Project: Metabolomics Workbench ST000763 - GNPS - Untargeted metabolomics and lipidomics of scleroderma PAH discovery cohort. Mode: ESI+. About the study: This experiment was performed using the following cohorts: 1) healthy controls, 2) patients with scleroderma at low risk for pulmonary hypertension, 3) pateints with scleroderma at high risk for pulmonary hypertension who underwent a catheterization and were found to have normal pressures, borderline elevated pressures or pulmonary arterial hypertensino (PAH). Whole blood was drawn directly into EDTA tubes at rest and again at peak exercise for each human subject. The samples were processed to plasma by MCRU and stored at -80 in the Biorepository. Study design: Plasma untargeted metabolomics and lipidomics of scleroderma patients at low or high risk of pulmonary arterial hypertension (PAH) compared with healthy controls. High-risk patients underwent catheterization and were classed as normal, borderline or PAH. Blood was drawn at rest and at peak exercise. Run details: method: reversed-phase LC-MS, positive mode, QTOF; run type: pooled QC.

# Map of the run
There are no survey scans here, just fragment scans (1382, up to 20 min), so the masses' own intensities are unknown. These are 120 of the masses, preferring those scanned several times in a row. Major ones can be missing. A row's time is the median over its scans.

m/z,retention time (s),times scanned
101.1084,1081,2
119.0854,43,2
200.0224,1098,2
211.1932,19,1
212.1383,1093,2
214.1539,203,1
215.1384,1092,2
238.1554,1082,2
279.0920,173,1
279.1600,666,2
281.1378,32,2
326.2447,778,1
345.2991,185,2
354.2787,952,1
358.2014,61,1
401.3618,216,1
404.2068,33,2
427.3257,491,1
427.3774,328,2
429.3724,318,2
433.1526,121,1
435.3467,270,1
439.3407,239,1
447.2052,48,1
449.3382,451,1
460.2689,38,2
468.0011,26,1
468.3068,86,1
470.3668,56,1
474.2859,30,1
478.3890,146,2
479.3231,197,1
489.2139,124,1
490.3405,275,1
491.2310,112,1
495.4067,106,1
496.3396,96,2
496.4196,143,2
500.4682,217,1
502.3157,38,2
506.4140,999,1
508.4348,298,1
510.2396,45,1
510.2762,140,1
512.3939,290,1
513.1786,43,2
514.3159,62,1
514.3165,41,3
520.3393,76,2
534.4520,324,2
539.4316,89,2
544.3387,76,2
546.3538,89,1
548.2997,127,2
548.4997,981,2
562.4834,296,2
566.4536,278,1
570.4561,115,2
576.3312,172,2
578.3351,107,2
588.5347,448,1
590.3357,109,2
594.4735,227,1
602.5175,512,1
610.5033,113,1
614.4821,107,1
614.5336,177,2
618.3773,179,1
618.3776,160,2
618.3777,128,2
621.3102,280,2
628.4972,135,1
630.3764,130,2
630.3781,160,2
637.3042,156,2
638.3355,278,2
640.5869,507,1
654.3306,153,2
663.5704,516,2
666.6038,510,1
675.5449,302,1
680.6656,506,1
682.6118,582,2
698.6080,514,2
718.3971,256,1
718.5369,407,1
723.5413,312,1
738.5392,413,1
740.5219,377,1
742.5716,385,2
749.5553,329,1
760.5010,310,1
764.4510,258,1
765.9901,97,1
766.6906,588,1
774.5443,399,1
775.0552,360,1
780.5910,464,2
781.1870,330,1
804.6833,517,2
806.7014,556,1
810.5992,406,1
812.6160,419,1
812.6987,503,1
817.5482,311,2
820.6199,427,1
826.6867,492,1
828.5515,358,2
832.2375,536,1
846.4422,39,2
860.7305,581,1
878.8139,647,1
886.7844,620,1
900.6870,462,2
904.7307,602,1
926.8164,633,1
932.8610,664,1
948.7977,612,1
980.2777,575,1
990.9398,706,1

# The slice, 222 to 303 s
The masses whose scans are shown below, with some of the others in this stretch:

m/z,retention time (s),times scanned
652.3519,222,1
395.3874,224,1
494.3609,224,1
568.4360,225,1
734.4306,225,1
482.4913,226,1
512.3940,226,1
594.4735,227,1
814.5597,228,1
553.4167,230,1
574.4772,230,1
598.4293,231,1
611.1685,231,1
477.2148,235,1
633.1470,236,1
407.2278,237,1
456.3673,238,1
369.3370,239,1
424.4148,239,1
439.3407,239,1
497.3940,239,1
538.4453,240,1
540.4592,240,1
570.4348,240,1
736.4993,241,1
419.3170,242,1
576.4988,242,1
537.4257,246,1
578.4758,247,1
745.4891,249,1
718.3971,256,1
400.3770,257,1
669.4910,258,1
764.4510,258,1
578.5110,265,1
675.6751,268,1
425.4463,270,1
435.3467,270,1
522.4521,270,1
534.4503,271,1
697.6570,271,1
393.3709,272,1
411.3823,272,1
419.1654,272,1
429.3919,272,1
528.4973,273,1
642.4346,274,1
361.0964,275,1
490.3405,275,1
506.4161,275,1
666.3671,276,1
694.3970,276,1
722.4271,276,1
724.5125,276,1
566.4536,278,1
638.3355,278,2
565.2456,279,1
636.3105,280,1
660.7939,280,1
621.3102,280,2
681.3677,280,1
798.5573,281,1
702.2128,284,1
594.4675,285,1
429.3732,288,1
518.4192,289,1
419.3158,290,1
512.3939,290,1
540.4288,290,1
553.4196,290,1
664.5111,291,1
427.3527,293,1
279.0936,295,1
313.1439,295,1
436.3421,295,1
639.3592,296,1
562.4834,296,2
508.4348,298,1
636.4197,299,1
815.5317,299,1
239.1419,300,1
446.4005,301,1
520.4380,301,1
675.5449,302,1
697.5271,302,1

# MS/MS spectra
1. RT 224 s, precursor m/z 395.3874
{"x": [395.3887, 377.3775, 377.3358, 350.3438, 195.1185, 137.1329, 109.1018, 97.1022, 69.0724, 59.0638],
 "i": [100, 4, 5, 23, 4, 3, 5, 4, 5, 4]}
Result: Best ion formula, uncertain: C26H51O2+.

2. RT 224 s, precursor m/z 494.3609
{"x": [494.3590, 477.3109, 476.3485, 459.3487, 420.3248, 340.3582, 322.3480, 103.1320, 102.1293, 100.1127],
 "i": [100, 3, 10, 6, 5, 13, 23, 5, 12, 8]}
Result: Probably LPE O-20:1, C25H52NO6P, as [M+H]+.
Assigned peaks: 100.1127 C6H14N+ | 322.3480 C22H44N+ | 340.3582 C22H46NO+ | 420.3248 C22H47NO4P+ loss of C3H6O2 | 476.3485 C25H51NO5P+ loss of H2O | 494.3590 precursor

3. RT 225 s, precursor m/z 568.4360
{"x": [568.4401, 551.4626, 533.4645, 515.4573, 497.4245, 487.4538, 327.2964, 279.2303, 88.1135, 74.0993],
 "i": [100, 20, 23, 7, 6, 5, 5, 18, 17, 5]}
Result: Best ion formula, uncertain: C36H58NO4+.

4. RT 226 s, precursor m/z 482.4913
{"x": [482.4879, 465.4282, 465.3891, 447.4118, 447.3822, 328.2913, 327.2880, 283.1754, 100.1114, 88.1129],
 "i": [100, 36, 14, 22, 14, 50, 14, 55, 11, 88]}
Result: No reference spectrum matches. No confident formula. By mass alone: 100.1114 C6H14N+, 88.1129 C5H14N+.

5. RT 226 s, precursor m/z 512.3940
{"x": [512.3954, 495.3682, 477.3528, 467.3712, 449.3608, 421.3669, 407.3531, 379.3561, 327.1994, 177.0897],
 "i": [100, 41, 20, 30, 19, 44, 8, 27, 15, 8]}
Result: Likely formula C29H50O6 ([M+NH4]+, ion C29H54NO6+).
Assigned peaks: 379.3561 C25H47O2+ | 407.3531 C26H47O3+ | 421.3669 C27H49O3+ loss of C2H5NO3 | 449.3608 C28H49O4+ loss of CH5NO2 | 467.3712 C28H51O5+ loss of CH3NO | 495.3682 C29H51O6+ loss of NH3 | 512.3954 precursor

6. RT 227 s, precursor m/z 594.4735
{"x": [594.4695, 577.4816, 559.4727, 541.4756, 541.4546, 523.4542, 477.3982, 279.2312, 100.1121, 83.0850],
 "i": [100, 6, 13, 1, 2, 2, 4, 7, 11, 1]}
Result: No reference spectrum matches. No confident formula. By mass alone: 100.1121 C6H14N+, 83.0850 C6H11+.

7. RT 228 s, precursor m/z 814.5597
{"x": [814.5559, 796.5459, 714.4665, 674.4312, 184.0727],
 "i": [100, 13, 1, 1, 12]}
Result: Best ion formula, uncertain: C44H81NO10P+. Class: Glycerophospholipids.
Assigned peaks: 184.0727 C5H15NO4P+ | 796.5459 C44H79NO9P+ loss of H2O | 814.5559 precursor

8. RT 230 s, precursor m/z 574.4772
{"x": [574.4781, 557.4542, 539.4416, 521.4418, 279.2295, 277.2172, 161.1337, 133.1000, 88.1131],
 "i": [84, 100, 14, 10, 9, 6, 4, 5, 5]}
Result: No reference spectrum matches. Ranked ion formulas (unconfirmed): C31H64N3O6+, score 0.33. Precursor loses NH3 to 557.4542, H2O + NH3 to 539.4416. By mass alone: 88.1131 C5H14N+.

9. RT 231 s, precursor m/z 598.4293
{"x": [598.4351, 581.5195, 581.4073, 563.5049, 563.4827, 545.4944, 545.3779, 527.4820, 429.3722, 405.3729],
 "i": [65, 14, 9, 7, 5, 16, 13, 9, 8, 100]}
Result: Likely formula C33H56O8 ([M+NH4]+, ion C33H60NO8+). A better scan would help confirm this.
Assigned peaks: 405.3729 C27H49O2+ | 429.3722 C29H49O2+ | 581.4073 C33H57O8+ loss of NH3 | 598.4351 precursor
Structure candidates for C33H56O8 [M+NH4]+, most likely first: CCCCCCCCCCCCCCCCCCCCCc1cc(O)cc(OC2OC(C(=O)O)C(O)C(O)C2O)c1 (in silico) (0.17) | not listed (0.83)

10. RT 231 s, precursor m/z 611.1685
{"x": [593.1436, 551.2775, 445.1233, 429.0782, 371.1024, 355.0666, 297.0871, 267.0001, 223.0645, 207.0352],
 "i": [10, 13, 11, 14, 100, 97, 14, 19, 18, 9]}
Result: Likely siloxane background ion.

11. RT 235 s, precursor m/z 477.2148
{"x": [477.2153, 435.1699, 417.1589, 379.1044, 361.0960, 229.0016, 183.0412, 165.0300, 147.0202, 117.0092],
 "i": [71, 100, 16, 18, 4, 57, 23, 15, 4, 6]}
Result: Best ion formula, uncertain: C22H39O7P2+. Class: Benzene and substituted derivatives.
Assigned peaks: 147.0202 C5H8O3P+ | 229.0016 C5H11O6P2+ | 361.0960 C15H23O6P2+ | 417.1589 C19H31O6P2+ loss of C3H8O | 435.1699 C19H33O7P2+ loss of C3H6 | 477.2153 precursor

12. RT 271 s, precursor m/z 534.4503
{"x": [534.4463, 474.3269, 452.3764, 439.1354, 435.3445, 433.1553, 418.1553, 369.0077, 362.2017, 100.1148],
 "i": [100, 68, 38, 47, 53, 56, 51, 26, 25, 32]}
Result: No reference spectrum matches. No confident formula.

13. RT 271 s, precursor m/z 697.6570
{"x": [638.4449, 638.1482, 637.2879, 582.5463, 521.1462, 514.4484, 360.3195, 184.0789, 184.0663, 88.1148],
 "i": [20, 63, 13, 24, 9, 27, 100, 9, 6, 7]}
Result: Composition C44H86N2NaO2+; not identified further. This ion alone may not settle the call.

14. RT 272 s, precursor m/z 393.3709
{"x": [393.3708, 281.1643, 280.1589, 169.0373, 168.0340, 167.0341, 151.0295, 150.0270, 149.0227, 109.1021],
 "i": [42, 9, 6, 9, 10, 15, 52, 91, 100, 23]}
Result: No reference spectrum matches. No confident formula. By mass alone: 109.1021 C8H13+.

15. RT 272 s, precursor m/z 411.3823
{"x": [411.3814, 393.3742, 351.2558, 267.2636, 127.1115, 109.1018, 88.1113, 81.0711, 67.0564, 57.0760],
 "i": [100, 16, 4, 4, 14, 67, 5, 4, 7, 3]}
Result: Best ion formula, uncertain: C26H51O3+. A better scan would help confirm this.
Assigned peaks: 109.1018 C8H13+ | 127.1115 C8H15O+ | 393.3742 C26H49O2+ loss of H2O | 411.3814 precursor

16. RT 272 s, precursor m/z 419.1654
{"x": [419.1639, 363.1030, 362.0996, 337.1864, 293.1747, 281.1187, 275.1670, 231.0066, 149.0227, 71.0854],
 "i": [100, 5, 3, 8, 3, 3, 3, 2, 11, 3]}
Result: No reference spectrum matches. No confident formula. Precursor loses C4H8 to 363.1030. By mass alone: 71.0854 C5H11+.

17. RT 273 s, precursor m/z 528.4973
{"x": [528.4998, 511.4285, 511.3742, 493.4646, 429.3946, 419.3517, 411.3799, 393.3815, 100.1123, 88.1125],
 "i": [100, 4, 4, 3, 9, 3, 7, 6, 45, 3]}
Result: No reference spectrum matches. Ranked ion formulas (unconfirmed): C32H66NO4+, score 0.71. Under C32H66NO4+: fragment formulas: 493.4646 C32H61O3+, 429.3946 C26H53O4+.

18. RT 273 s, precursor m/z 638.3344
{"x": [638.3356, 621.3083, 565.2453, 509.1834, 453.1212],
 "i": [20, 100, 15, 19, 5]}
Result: Best ion formula, uncertain: C33H54NO7P2+.
Assigned peaks: 453.1212 C21H27O7P2+ | 509.1834 C25H35O7P2+ | 565.2453 C29H43O7P2+ loss of C4H11N | 621.3083 C33H51O7P2+ loss of NH3 | 638.3356 precursor
Structure candidates for C33H50O7P2 [M+NH4]+, most likely first: CC(C)(C)c1ccc(OP2OCC3(CO2)COP(=O)(Oc2ccc(C(C)(C)C)cc2C(C)(C)C)OC3)c(C(C)(C)C)c1 (0.39) | not listed (0.61)

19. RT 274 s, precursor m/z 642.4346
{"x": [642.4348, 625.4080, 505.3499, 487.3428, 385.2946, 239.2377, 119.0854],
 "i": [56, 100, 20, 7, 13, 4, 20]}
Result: Level 4: C38H56O7 | [M+NH4]+.
Assigned peaks: 119.0854 C9H11+ | 239.2377 C16H31O+ | 385.2946 C22H41O5+ | 487.3428 C30H47O5+ | 505.3499 C30H49O6+ | 625.4080 C38H57O7+ loss of NH3 | 642.4348 precursor

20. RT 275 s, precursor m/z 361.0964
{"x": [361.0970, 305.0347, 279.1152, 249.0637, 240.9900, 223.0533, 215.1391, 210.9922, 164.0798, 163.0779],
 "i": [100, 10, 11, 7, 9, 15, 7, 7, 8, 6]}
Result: Best ion formula, uncertain: C15H23O6P2+. Possibly formed in the source.

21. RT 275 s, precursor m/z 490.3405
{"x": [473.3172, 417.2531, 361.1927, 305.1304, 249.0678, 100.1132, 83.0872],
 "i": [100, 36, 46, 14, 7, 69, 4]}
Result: Best ion formula, uncertain: C29H49NO3P+.
Assigned peaks: 249.0678 C13H14O3P+ | 305.1304 C17H22O3P+ | 361.1927 C21H30O3P+ | 473.3172 C29H46O3P+ loss of NH3

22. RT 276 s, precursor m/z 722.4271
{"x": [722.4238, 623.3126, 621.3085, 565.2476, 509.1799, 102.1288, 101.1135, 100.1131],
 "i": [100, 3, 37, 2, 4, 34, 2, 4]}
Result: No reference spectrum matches. Ranked ion formulas (unconfirmed): C42H60NO9+, score 0.19. By mass alone: 102.1288 C6H16N+, 100.1131 C6H14N+.

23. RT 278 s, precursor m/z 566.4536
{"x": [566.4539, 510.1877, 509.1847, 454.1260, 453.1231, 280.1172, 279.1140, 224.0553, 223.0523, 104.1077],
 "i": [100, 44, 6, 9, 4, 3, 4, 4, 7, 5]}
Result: Best ion formula, uncertain: C30H65NO6P+.

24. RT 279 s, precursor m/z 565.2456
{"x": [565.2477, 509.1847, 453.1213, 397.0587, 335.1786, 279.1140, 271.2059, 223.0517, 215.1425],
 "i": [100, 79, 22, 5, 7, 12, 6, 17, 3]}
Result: Best ion formula, uncertain: C29H43O7P2+.
Assigned peaks: 215.1425 C15H19O+ | 223.0517 C11H12O3P+ | 271.2059 C19H27O+ | 397.0587 C17H19O7P2+ | 453.1213 C21H27O7P2+ | 509.1847 C25H35O7P2+ loss of C4H8 | 565.2477 precursor

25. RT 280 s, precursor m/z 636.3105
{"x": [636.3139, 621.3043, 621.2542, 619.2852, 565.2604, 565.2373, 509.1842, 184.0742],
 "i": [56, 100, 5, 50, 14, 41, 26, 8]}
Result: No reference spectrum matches. Ranked ion formulas (unconfirmed): C43H42NO4+, score 0.37; C31H46N3O11+, score 0.21. Precursor loses NH3 to 619.2852.

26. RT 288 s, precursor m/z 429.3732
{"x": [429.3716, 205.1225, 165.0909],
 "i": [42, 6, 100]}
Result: Composition C29H49O2+; not identified further. A better scan would help confirm this.
Assigned peaks: 165.0909 C10H13O2+ | 205.1225 C13H17O2+ | 429.3716 precursor

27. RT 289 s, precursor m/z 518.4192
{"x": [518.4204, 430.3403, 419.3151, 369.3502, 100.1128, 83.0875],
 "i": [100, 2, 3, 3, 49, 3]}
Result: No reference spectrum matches. Ranked ion formulas (unconfirmed): C32H56NO4+, score 0.72. Under C32H56NO4+: assigned product ions: 419.3151 C26H43O4+, 369.3502 C27H45+, 100.1128 C6H14N+.

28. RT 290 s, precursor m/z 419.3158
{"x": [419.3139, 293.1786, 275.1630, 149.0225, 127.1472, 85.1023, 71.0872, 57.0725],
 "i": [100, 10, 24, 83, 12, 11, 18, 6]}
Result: Best ion formula, uncertain: C26H43O4+. This ion alone may not settle the call.

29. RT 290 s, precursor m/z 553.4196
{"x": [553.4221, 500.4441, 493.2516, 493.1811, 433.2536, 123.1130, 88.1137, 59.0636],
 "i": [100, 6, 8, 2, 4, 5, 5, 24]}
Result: Composition C31H57N2O6+; not identified further. This ion alone may not settle the call.

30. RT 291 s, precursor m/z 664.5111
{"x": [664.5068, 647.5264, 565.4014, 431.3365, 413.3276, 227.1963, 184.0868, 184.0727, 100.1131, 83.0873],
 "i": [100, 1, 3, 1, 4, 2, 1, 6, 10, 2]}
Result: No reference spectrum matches. No confident formula. By mass alone: 100.1131 C6H14N+.

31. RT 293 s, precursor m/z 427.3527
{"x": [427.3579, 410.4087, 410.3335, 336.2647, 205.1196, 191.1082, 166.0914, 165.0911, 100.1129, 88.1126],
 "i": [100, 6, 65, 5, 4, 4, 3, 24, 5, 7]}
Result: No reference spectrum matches. No confident formula. By mass alone: 100.1129 C6H14N+, 88.1126 C5H14N+.

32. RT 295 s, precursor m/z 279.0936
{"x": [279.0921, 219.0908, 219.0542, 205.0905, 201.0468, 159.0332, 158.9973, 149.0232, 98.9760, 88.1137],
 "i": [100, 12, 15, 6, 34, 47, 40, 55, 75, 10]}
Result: Composition C18H16OP+; not identified further. Some main peaks are unassigned, so the spectrum may be mixed.

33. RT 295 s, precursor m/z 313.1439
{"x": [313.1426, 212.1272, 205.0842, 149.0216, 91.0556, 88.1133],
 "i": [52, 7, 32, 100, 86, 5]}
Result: Composition C19H21O4+; not identified further. A better scan would help confirm this.

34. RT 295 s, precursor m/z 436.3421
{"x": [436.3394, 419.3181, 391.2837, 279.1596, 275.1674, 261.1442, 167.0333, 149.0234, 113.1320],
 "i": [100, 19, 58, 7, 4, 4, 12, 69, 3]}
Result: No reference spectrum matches. No confident formula. Precursor loses NH3 to 419.3181, C2H7N to 391.2837.

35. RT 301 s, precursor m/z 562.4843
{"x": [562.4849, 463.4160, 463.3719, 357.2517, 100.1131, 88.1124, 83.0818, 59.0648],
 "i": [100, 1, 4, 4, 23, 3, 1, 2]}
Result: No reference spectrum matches. Ranked ion formulas (unconfirmed): C35H64NO4+, score 0.18. By mass alone: 100.1131 C6H14N+, 88.1124 C5H14N+.

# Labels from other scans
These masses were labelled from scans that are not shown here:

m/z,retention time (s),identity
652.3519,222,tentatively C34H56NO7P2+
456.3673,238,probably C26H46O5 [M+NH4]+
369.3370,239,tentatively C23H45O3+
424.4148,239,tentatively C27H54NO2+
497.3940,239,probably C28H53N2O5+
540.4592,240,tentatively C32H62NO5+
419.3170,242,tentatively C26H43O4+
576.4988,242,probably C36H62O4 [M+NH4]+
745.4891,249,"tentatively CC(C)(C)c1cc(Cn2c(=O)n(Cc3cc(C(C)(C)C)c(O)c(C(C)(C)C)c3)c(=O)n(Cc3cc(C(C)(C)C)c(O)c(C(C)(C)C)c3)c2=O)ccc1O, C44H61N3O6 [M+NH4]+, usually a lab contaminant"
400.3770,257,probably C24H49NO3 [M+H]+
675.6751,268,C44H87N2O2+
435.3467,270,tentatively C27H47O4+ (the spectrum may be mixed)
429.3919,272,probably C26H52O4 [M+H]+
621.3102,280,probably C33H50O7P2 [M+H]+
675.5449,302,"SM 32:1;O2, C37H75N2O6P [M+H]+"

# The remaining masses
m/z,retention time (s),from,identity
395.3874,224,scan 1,tentatively C26H51O2+
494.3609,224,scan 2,"likely LPE O-20:1, C25H52NO6P [M+H]+"
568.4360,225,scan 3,tentatively C36H58NO4+
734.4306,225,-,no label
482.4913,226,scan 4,no label
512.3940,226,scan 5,probably C29H50O6 [M+NH4]+
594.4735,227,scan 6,no label
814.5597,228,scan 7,tentatively C44H81NO10P+
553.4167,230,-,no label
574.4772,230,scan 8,no label
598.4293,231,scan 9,probably C33H56O8 [M+NH4]+
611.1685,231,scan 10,probably a siloxane background ion
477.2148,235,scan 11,tentatively C22H39O7P2+
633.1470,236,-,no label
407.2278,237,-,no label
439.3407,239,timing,probably [M+H]+ of the molecule that gives 456.3673 (C26H46O5)
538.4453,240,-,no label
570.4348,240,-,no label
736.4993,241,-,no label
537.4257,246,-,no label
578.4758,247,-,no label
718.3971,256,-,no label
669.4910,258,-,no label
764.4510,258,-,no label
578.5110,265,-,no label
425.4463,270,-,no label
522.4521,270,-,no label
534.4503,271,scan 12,no label
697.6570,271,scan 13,probably C44H86N2NaO2+
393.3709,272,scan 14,no label
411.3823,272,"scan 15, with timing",probably [M+H-H2O]+ of the molecule that gives 429.3919 (C26H52O4)
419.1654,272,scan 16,no label
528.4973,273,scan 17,no label
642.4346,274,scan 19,probably C38H56O7 [M+NH4]+
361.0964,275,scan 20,tentatively C15H23O6P2+
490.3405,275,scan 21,tentatively C29H49NO3P+
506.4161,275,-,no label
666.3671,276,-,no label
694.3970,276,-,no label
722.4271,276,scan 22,no label
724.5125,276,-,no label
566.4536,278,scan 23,tentatively C30H65NO6P+
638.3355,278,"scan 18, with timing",probably [M+NH4]+ of the molecule that gives 621.3102 (C33H50O7P2)
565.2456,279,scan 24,tentatively C29H43O7P2+
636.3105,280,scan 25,no label
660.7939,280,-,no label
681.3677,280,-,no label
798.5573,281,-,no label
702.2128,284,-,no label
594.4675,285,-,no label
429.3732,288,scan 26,probably C29H49O2+
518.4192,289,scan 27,no label
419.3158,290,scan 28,tentatively C26H43O4+
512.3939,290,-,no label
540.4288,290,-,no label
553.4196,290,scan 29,probably C31H57N2O6+
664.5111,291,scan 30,no label
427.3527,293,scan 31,no label
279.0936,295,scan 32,probably C18H16OP+ (the spectrum may be mixed)
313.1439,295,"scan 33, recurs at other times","probably C19H21O4+ (perhaps background, or a peak's tail)"
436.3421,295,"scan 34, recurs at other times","no label (perhaps background, or a peak's tail)"
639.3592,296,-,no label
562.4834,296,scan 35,no label
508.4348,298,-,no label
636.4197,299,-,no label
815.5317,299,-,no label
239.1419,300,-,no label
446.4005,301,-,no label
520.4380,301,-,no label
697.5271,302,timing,probably [M+Na]+ of the molecule that gives 675.5449 (SM 32:1;O2)

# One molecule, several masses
- At 238 s, 2 masses probably come from one molecule, C26H46O5: 456.3673 [M+NH4]+ and 439.3407 [M+H]+.
- At 272 s, 2 masses probably come from one molecule, C26H52O4: 429.3919 [M+H]+ and 411.3823 [M+H-H2O]+.
- At 280 s, 2 masses probably come from one molecule, C33H50O7P2: 621.3102 [M+H]+ and 638.3355 [M+NH4]+.
- At 302 s, 2 masses probably come from one molecule, SM 32:1;O2 (C37H75N2O6P): 675.5449 [M+H]+ and 697.5271 [M+Na]+.